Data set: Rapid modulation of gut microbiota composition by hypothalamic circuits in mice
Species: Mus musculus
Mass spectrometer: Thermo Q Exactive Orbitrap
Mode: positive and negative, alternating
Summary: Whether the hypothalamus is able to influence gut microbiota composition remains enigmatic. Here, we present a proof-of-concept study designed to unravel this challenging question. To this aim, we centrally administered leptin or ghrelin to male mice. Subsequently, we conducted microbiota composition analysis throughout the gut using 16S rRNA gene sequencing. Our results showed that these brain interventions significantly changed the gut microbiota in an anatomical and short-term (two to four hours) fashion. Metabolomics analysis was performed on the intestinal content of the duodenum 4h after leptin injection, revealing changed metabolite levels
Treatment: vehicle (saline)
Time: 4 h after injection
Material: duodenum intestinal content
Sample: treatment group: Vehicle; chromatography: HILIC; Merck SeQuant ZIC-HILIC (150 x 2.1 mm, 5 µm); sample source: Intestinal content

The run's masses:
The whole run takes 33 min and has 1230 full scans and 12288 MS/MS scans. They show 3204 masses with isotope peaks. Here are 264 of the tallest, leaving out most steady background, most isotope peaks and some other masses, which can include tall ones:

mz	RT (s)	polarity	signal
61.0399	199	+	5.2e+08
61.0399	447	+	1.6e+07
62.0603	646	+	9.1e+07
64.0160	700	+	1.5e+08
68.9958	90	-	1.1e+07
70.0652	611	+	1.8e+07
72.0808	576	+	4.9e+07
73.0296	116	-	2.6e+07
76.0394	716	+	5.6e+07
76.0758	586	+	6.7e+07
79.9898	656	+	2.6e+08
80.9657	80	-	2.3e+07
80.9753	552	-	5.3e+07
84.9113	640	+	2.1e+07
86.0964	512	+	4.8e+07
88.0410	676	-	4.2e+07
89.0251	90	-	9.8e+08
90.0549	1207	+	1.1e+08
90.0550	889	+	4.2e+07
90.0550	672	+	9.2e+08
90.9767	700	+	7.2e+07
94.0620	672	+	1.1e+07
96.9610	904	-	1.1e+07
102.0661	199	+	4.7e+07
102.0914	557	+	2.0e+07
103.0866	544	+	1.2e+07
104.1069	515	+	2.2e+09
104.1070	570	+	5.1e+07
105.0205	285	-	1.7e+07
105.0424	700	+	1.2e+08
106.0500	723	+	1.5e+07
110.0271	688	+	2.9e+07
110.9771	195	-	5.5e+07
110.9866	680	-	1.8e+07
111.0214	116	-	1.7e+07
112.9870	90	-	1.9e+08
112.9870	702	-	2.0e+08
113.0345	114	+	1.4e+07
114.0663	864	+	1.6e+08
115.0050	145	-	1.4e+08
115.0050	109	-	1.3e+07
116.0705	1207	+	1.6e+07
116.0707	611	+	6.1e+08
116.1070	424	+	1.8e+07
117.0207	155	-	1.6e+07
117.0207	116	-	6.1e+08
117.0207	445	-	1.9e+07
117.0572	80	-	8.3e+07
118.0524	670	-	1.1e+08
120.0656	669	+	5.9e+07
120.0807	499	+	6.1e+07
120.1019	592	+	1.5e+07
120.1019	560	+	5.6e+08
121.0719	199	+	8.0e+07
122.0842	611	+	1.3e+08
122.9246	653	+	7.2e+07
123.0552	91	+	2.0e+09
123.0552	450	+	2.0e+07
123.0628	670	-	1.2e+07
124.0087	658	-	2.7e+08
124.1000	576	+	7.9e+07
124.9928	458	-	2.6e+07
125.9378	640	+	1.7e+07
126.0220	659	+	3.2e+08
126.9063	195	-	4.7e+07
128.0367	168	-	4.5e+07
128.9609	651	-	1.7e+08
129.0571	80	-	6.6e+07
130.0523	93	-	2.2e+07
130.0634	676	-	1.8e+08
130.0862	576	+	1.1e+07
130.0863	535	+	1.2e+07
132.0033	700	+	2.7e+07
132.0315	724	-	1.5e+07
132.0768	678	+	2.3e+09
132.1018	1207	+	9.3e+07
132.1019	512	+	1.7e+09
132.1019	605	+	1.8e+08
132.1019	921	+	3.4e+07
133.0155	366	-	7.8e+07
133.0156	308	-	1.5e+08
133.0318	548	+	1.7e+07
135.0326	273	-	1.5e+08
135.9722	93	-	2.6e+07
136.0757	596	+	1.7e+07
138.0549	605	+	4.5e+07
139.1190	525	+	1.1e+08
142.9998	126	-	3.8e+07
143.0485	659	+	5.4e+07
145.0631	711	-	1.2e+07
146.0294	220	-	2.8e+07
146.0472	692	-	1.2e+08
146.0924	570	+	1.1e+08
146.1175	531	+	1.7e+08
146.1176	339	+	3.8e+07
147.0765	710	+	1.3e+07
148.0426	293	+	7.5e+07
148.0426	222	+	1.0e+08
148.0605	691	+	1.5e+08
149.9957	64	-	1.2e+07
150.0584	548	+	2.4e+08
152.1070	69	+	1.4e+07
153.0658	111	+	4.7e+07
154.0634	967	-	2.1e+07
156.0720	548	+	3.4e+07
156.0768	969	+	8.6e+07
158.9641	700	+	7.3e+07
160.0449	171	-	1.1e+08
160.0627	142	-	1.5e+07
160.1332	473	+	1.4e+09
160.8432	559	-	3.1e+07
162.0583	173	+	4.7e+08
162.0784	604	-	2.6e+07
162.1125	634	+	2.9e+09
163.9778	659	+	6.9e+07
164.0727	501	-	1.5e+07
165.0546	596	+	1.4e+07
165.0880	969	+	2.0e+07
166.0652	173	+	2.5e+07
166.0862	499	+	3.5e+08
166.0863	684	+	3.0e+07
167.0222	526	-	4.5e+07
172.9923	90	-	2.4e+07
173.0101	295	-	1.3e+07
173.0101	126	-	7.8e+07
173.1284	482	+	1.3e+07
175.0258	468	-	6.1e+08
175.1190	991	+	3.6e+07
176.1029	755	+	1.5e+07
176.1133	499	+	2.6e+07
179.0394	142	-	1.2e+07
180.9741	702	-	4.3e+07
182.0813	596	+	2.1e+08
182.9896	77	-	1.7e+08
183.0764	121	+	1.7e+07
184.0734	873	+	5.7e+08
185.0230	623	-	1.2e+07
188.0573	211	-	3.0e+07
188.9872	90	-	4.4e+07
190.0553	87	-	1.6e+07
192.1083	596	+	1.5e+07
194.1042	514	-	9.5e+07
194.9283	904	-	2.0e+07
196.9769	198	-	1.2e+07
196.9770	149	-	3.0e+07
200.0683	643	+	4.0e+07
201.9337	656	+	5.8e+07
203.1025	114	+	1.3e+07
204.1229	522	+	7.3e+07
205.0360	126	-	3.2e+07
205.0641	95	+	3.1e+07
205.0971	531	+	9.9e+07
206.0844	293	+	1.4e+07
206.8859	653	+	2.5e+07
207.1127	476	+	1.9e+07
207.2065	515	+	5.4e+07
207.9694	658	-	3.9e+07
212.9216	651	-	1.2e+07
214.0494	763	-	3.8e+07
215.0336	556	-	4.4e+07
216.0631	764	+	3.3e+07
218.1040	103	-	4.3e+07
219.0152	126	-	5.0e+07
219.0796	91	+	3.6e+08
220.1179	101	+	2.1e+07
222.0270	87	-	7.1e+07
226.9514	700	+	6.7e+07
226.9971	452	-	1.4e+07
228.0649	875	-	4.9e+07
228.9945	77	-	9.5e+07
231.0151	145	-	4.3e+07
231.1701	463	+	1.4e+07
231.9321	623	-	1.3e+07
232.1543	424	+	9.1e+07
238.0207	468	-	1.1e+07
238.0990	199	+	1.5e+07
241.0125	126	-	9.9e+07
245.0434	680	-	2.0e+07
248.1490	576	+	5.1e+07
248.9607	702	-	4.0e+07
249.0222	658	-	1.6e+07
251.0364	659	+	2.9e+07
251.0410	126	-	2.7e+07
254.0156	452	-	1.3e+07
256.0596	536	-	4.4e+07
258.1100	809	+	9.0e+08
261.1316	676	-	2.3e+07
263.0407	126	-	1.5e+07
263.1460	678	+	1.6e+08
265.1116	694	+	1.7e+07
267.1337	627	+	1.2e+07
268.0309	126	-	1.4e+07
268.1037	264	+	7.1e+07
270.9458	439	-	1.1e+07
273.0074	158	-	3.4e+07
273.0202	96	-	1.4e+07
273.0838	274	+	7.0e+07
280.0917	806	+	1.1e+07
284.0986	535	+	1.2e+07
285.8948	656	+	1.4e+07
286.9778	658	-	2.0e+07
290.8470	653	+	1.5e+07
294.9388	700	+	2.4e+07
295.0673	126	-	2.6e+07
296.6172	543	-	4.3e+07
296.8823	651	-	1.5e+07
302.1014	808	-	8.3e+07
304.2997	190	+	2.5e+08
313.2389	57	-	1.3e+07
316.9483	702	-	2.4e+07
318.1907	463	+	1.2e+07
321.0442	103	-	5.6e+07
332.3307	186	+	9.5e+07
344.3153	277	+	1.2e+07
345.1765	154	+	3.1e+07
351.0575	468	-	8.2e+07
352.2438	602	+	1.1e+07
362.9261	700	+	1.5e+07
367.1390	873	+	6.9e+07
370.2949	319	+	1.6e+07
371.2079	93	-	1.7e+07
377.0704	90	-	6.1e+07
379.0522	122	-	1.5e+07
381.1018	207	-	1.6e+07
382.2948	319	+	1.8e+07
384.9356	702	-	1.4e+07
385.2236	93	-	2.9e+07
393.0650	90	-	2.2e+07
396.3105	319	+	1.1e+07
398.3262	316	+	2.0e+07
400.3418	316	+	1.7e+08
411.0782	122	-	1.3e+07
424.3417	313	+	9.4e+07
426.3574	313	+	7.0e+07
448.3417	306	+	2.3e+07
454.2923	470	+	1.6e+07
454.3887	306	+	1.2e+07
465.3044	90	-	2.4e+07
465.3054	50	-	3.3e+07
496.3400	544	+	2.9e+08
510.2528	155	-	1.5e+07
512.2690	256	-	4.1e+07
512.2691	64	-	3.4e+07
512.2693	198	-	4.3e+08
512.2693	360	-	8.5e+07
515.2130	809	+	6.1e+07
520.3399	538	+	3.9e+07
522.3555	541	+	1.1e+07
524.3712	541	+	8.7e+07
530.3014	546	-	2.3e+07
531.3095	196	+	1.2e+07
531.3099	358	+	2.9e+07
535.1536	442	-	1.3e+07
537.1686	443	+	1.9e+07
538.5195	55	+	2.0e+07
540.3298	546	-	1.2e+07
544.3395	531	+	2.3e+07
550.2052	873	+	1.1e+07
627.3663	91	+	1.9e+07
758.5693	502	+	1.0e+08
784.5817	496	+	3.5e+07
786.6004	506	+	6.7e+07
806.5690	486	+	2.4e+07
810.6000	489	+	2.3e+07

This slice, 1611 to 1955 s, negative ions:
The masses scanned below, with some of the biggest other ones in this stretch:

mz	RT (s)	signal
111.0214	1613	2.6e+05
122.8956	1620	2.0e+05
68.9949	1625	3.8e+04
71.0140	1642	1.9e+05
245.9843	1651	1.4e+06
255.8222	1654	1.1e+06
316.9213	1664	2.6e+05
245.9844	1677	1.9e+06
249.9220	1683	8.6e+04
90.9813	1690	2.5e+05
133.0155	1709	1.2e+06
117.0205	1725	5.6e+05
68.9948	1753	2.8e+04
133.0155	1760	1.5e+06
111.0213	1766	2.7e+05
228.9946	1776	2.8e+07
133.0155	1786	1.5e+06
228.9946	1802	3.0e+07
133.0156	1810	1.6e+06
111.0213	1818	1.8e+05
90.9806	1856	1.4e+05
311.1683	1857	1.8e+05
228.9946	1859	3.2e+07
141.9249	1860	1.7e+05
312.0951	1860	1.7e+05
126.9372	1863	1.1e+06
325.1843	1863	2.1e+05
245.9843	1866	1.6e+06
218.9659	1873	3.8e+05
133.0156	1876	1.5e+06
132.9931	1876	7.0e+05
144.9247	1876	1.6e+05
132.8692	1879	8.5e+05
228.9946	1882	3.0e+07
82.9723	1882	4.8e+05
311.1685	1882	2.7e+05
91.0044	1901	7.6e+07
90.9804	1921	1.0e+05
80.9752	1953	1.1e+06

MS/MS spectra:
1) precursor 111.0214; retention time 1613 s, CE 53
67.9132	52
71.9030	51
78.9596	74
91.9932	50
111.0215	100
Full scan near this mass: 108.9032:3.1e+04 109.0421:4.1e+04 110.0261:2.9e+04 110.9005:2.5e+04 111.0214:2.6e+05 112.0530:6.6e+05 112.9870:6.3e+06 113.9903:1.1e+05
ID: Reads as inorganic or metal-containing ion.

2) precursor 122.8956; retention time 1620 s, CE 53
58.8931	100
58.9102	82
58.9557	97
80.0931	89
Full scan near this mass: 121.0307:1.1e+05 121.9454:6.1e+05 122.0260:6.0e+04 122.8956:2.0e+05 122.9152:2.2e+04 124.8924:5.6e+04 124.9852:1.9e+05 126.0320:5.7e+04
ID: Reads as inorganic or metal-containing ion.

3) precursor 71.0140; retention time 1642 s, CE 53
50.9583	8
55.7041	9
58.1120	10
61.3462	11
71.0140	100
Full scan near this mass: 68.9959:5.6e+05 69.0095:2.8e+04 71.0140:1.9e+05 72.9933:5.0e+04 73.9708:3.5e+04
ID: Tentative composition C3H3O2-. May be an in-source fragment.

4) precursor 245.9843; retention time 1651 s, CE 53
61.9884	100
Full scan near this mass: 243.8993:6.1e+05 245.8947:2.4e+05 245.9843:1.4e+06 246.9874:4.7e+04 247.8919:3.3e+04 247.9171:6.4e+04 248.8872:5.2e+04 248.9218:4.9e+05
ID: Formula candidates: C4H9NO7PS-, score 0.24.

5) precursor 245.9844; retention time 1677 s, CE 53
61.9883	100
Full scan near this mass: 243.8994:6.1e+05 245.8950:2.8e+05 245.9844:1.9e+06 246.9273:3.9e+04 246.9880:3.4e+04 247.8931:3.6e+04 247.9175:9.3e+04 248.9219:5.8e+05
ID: Formula candidates: C4H9NO7PS-, score 0.21.

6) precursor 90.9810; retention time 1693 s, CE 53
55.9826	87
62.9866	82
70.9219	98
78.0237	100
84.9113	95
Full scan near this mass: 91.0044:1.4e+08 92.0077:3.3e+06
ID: Reads as inorganic or metal-containing ion. The spectrum may be mixed.

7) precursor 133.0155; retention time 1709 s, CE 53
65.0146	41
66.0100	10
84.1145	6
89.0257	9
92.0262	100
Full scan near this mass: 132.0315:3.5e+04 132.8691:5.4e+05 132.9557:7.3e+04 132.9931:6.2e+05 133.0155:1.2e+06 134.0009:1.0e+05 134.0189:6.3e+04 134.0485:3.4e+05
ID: Tentative composition C5HN4O-. Some main peaks are unassigned, so the spectrum may be mixed. The spectrum may be mixed.

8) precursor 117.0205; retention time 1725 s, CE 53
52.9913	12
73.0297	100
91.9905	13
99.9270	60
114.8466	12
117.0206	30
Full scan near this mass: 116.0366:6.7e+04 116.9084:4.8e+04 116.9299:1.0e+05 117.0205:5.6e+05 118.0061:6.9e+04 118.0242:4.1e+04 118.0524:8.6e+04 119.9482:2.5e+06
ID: Neutral losses: CO2 to 73.0297. Fragments with one fitting formula: 73.0297 C3H5O2-.

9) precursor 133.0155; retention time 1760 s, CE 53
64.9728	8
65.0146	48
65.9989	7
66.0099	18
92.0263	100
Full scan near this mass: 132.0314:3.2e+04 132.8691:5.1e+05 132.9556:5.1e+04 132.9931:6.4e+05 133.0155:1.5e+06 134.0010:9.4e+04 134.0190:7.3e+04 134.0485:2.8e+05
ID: Tentative composition C5HN4O-. Some main peaks are unassigned, so the spectrum may be mixed.

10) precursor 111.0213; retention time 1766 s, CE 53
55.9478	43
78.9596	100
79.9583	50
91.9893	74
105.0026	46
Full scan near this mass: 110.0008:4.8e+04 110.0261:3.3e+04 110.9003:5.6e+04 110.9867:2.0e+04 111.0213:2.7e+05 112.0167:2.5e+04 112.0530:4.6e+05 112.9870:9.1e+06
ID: Reads as inorganic or metal-containing ion.

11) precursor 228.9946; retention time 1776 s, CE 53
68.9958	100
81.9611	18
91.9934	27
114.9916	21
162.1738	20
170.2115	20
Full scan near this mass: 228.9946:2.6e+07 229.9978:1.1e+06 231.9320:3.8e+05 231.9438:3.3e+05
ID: The ion is C4H3F6O4-. This scan alone may not settle the call. Some main peaks are unassigned, so the spectrum may be mixed.

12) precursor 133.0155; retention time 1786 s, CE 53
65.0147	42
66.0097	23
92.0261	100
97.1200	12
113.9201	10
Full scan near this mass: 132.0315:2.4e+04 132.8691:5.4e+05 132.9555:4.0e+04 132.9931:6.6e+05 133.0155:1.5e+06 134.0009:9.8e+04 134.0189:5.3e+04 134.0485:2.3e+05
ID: Tentative composition C5HN4O-. Some main peaks are unassigned, so the spectrum may be mixed.

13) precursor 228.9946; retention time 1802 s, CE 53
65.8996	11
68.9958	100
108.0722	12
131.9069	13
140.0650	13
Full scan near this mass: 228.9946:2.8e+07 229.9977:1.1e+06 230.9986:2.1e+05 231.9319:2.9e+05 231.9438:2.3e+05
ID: The ion is C4H3F6O4-. Class: Organooxygen compounds. This scan alone may not settle the call.
Assigned peaks: 68.9958 CF3- (C3H3F3O4 lost)

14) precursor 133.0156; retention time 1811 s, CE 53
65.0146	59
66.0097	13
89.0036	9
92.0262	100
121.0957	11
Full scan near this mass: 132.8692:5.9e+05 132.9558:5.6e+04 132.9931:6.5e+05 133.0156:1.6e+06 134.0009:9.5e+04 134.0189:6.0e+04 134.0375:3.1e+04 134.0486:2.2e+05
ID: Tentative composition C5HN4O-. Some main peaks are unassigned, so the spectrum may be mixed.

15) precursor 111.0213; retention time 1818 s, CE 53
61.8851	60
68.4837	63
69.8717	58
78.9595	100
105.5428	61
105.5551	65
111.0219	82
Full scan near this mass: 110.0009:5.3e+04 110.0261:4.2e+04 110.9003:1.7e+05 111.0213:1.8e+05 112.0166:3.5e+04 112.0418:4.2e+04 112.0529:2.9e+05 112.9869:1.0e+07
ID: Reads as inorganic or metal-containing ion. The spectrum may be mixed.

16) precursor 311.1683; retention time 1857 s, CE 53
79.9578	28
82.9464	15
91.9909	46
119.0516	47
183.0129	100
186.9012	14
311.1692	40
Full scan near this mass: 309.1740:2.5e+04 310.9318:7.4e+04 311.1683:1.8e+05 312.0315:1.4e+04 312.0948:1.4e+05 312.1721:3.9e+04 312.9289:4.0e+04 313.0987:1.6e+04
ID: C17H27O3S-; most likely C17H28O3S as [M-H]-. No structure assigned.
Assigned peaks: 311.1692 C17H27O3S- precursor; 183.0129 C8H7O3S- (C9H20 lost)
Ranked candidates for C17H28O3S [M-H]-: 4-undecan-3-ylbenzenesulfonic acid, CCCCCCCCC(CC)c1ccc(S(=O)(=O)O)cc1, p=0.10; C11-LAS, CCCCCCC(CCCC)c1ccc(S(=O)(=O)O)cc1, p=0.07; 4-undecan-6-ylbenzenesulfonic acid, CCCCCC(CCCCC)c1ccc(S(=O)(=O)O)cc1, p=0.05; 4-undecan-2-ylbenzenesulfonic acid, CCCCCCCCCC(C)c1ccc(S(=O)(=O)O)cc1, p=0.04; other, p=0.74

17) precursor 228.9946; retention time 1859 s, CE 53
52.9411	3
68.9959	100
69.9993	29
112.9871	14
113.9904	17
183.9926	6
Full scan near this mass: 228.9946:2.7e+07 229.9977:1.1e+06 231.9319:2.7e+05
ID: The ion is C4H3F6O4-. Class: Organooxygen compounds. This scan alone may not settle the call.
Assigned peaks: 68.9959 CF3- (C3H3F3O4 lost)

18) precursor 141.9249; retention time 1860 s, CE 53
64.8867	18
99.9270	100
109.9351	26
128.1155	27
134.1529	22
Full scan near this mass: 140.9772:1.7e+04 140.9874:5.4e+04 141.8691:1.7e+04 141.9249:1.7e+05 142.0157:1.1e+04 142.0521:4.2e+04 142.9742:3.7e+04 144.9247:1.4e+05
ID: Reads as inorganic or metal-containing ion.

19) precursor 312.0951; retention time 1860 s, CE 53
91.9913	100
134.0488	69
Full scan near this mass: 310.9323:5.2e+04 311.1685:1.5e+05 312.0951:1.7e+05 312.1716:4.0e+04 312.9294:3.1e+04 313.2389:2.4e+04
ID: [M+HCOO]- of C10H13N5O4; probably Adenosine, Nc1ncnc2c1ncn2C1OC(CO)C(O)C1O or a near isomer.
Assigned peaks: 134.0488 C7H6N2O-•
Ranked candidates for C10H13N5O4 [M+HCOO]-: Adenosine, Nc1ncnc2c1ncn2C1OC(CO)C(O)C1O, p=0.37; other, p=0.63

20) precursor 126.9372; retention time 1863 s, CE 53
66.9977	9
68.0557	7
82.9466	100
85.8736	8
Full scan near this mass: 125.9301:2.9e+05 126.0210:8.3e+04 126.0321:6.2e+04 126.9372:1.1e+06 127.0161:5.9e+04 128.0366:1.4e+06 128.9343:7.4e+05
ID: Reads as inorganic or metal-containing ion.

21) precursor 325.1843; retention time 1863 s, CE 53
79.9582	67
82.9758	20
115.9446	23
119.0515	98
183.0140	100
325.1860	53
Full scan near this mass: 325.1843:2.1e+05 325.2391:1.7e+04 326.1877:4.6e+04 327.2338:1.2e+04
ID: Tentative composition C18H29O3S-.

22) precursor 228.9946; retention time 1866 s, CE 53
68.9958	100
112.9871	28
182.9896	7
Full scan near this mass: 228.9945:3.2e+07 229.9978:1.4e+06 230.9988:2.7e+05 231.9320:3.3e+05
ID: Tentative composition C4H3F6O4-.
Assigned peaks: 182.9896 C3HF6O2- (CH2O2 lost); 68.9958 CF3- (C3H3F3O4 lost)

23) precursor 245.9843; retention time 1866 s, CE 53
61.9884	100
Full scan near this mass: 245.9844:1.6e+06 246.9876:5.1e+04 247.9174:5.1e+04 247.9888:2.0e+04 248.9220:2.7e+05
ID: Formula candidates: C4H9NO7PS-, score 0.60.

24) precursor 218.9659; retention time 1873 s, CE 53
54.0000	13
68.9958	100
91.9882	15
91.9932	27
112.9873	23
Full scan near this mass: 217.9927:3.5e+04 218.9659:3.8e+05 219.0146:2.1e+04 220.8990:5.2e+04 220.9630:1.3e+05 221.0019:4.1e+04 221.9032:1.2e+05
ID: Likely 1,1,1,3,3,3-hexafluoropropane-2,2-diol, OC(O)(C(F)(F)F)C(F)(F)F (C3H2F6O2, [M+Cl]-). This scan alone may not settle the call.
Assigned peaks: 68.9958 CF3- (C2H2ClF3O2 lost)
Ranked candidates for C3H2F6O2 [M+Cl]-: 1,1,1,3,3,3-hexafluoropropane-2,2-diol, OC(O)(C(F)(F)F)C(F)(F)F, p=0.75; other, p=0.25

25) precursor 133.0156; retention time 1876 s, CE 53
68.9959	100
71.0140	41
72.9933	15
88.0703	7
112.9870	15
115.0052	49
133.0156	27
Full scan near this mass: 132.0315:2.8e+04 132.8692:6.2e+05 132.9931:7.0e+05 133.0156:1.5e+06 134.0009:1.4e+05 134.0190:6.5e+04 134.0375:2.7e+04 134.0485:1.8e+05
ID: Tentative composition C5HN4O-. This scan alone may not settle the call. Some main peaks are unassigned, so the spectrum may be mixed.

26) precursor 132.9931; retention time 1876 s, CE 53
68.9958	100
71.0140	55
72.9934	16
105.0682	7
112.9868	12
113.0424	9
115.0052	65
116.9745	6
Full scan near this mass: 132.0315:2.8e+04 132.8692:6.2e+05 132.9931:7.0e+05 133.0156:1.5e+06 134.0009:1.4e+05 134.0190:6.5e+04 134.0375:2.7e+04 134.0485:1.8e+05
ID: Fragments with one fitting formula: 71.0140 C3H3O2-. The spectrum may be mixed.

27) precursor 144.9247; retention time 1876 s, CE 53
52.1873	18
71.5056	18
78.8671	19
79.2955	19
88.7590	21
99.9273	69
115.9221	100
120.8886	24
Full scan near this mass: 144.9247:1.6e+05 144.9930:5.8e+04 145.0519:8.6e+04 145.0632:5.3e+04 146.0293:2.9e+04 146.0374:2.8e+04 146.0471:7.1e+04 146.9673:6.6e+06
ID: Reads as inorganic or metal-containing ion. This scan alone may not settle the call. The spectrum may be mixed.

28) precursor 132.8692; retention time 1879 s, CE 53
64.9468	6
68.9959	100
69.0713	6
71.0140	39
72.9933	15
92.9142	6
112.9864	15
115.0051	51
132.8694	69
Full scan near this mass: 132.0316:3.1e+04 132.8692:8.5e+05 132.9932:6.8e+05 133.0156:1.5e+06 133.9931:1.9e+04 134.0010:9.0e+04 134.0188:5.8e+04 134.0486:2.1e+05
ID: No confident match or formula. The spectrum may be mixed.

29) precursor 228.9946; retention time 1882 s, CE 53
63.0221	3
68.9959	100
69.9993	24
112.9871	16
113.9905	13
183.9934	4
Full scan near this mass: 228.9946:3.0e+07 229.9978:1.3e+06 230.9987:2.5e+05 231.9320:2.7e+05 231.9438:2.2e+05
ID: The ion is C4H3F6O4-. Class: Organooxygen compounds. This scan alone may not settle the call.
Assigned peaks: 68.9959 CF3- (C3H3F3O4 lost)

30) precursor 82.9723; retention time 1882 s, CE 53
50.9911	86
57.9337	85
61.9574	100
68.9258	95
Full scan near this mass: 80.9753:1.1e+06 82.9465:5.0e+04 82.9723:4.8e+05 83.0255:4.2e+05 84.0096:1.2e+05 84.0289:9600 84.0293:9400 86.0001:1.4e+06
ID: Reads as inorganic or metal-containing ion. The spectrum may be mixed.

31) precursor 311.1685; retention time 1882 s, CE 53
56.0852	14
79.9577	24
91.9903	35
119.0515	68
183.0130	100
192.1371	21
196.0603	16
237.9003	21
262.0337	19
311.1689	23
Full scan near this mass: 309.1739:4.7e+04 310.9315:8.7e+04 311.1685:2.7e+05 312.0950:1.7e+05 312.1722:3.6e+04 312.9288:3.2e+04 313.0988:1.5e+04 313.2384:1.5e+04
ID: The ion is C17H27O3S-. This scan alone may not settle the call.

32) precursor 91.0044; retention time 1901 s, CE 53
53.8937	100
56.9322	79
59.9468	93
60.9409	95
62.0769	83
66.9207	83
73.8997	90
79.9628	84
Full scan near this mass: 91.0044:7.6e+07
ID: Reads as inorganic or metal-containing ion.

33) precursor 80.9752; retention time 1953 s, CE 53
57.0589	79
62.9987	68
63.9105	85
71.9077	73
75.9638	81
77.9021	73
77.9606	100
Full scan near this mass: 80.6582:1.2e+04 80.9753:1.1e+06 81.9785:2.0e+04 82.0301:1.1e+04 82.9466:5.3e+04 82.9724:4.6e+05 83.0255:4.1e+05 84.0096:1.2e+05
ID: Reads as inorganic or metal-containing ion.

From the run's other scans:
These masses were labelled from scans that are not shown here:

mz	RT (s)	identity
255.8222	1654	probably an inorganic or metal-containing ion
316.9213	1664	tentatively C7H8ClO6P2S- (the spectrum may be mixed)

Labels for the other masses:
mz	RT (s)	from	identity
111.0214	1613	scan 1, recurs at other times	probably an inorganic or metal-containing ion (perhaps background, or a peak's tail)
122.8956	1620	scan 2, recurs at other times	probably an inorganic or metal-containing ion (perhaps background, or a peak's tail)
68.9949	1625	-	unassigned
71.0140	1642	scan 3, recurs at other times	tentatively C3H3O2- (perhaps background, or a peak's tail)
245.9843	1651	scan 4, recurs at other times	unassigned (perhaps background, or a peak's tail)
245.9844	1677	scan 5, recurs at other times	unassigned (perhaps background, or a peak's tail)
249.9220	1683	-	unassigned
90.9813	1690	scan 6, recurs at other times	probably an inorganic or metal-containing ion (perhaps background, or a peak's tail)
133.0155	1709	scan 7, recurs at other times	tentatively C5HN4O- (the spectrum may be mixed) (perhaps background, or a peak's tail)
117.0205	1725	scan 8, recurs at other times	unassigned (perhaps background, or a peak's tail)
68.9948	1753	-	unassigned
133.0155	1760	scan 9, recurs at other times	tentatively C5HN4O- (the spectrum may be mixed) (perhaps background, or a peak's tail)
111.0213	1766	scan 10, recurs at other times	probably an inorganic or metal-containing ion (perhaps background, or a peak's tail)
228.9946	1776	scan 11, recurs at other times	probably C4H3F6O4- (the spectrum may be mixed) (perhaps background, or a peak's tail)
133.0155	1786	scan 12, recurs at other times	tentatively C5HN4O- (the spectrum may be mixed) (perhaps background, or a peak's tail)
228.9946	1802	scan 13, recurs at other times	probably C4H3F6O4- (perhaps background, or a peak's tail)
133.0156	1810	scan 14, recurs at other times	tentatively C5HN4O- (the spectrum may be mixed) (perhaps background, or a peak's tail)
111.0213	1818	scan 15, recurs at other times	probably an inorganic or metal-containing ion (perhaps background, or a peak's tail)
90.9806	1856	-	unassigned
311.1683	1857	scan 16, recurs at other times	probably C17H28O3S [M-H]- (perhaps background, or a peak's tail)
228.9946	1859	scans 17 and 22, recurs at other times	probably C4H3F6O4- (perhaps background, or a peak's tail)
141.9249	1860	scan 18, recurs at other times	probably an inorganic or metal-containing ion (perhaps background, or a peak's tail)
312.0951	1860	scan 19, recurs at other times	likely Adenosine or an isomer, C10H13N5O4 [M+HCOO]- (perhaps background, or a peak's tail)
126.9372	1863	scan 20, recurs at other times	probably an inorganic or metal-containing ion (perhaps background, or a peak's tail)
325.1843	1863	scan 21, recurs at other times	tentatively C18H29O3S- (perhaps background, or a peak's tail)
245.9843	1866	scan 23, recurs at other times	unassigned (perhaps background, or a peak's tail)
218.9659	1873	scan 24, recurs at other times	likely 1,1,1,3,3,3-hexafluoropropane-2,2-diol, C3H2F6O2 [M+Cl]-, usually a lab contaminant (perhaps background, or a peak's tail)
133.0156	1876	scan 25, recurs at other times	tentatively C5HN4O- (the spectrum may be mixed) (perhaps background, or a peak's tail)
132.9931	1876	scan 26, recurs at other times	unassigned (perhaps background, or a peak's tail)
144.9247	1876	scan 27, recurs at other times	probably an inorganic or metal-containing ion (perhaps background, or a peak's tail)
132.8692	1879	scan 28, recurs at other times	unassigned (perhaps background, or a peak's tail)
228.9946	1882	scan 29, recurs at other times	probably C4H3F6O4- (perhaps background, or a peak's tail)
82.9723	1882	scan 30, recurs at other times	probably an inorganic or metal-containing ion (perhaps background, or a peak's tail)
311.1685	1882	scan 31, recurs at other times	probably C17H27O3S- (perhaps background, or a peak's tail)
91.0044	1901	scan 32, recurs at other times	probably an inorganic or metal-containing ion (perhaps background, or a peak's tail)
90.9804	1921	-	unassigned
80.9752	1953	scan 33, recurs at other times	probably an inorganic or metal-containing ion (perhaps background, or a peak's tail)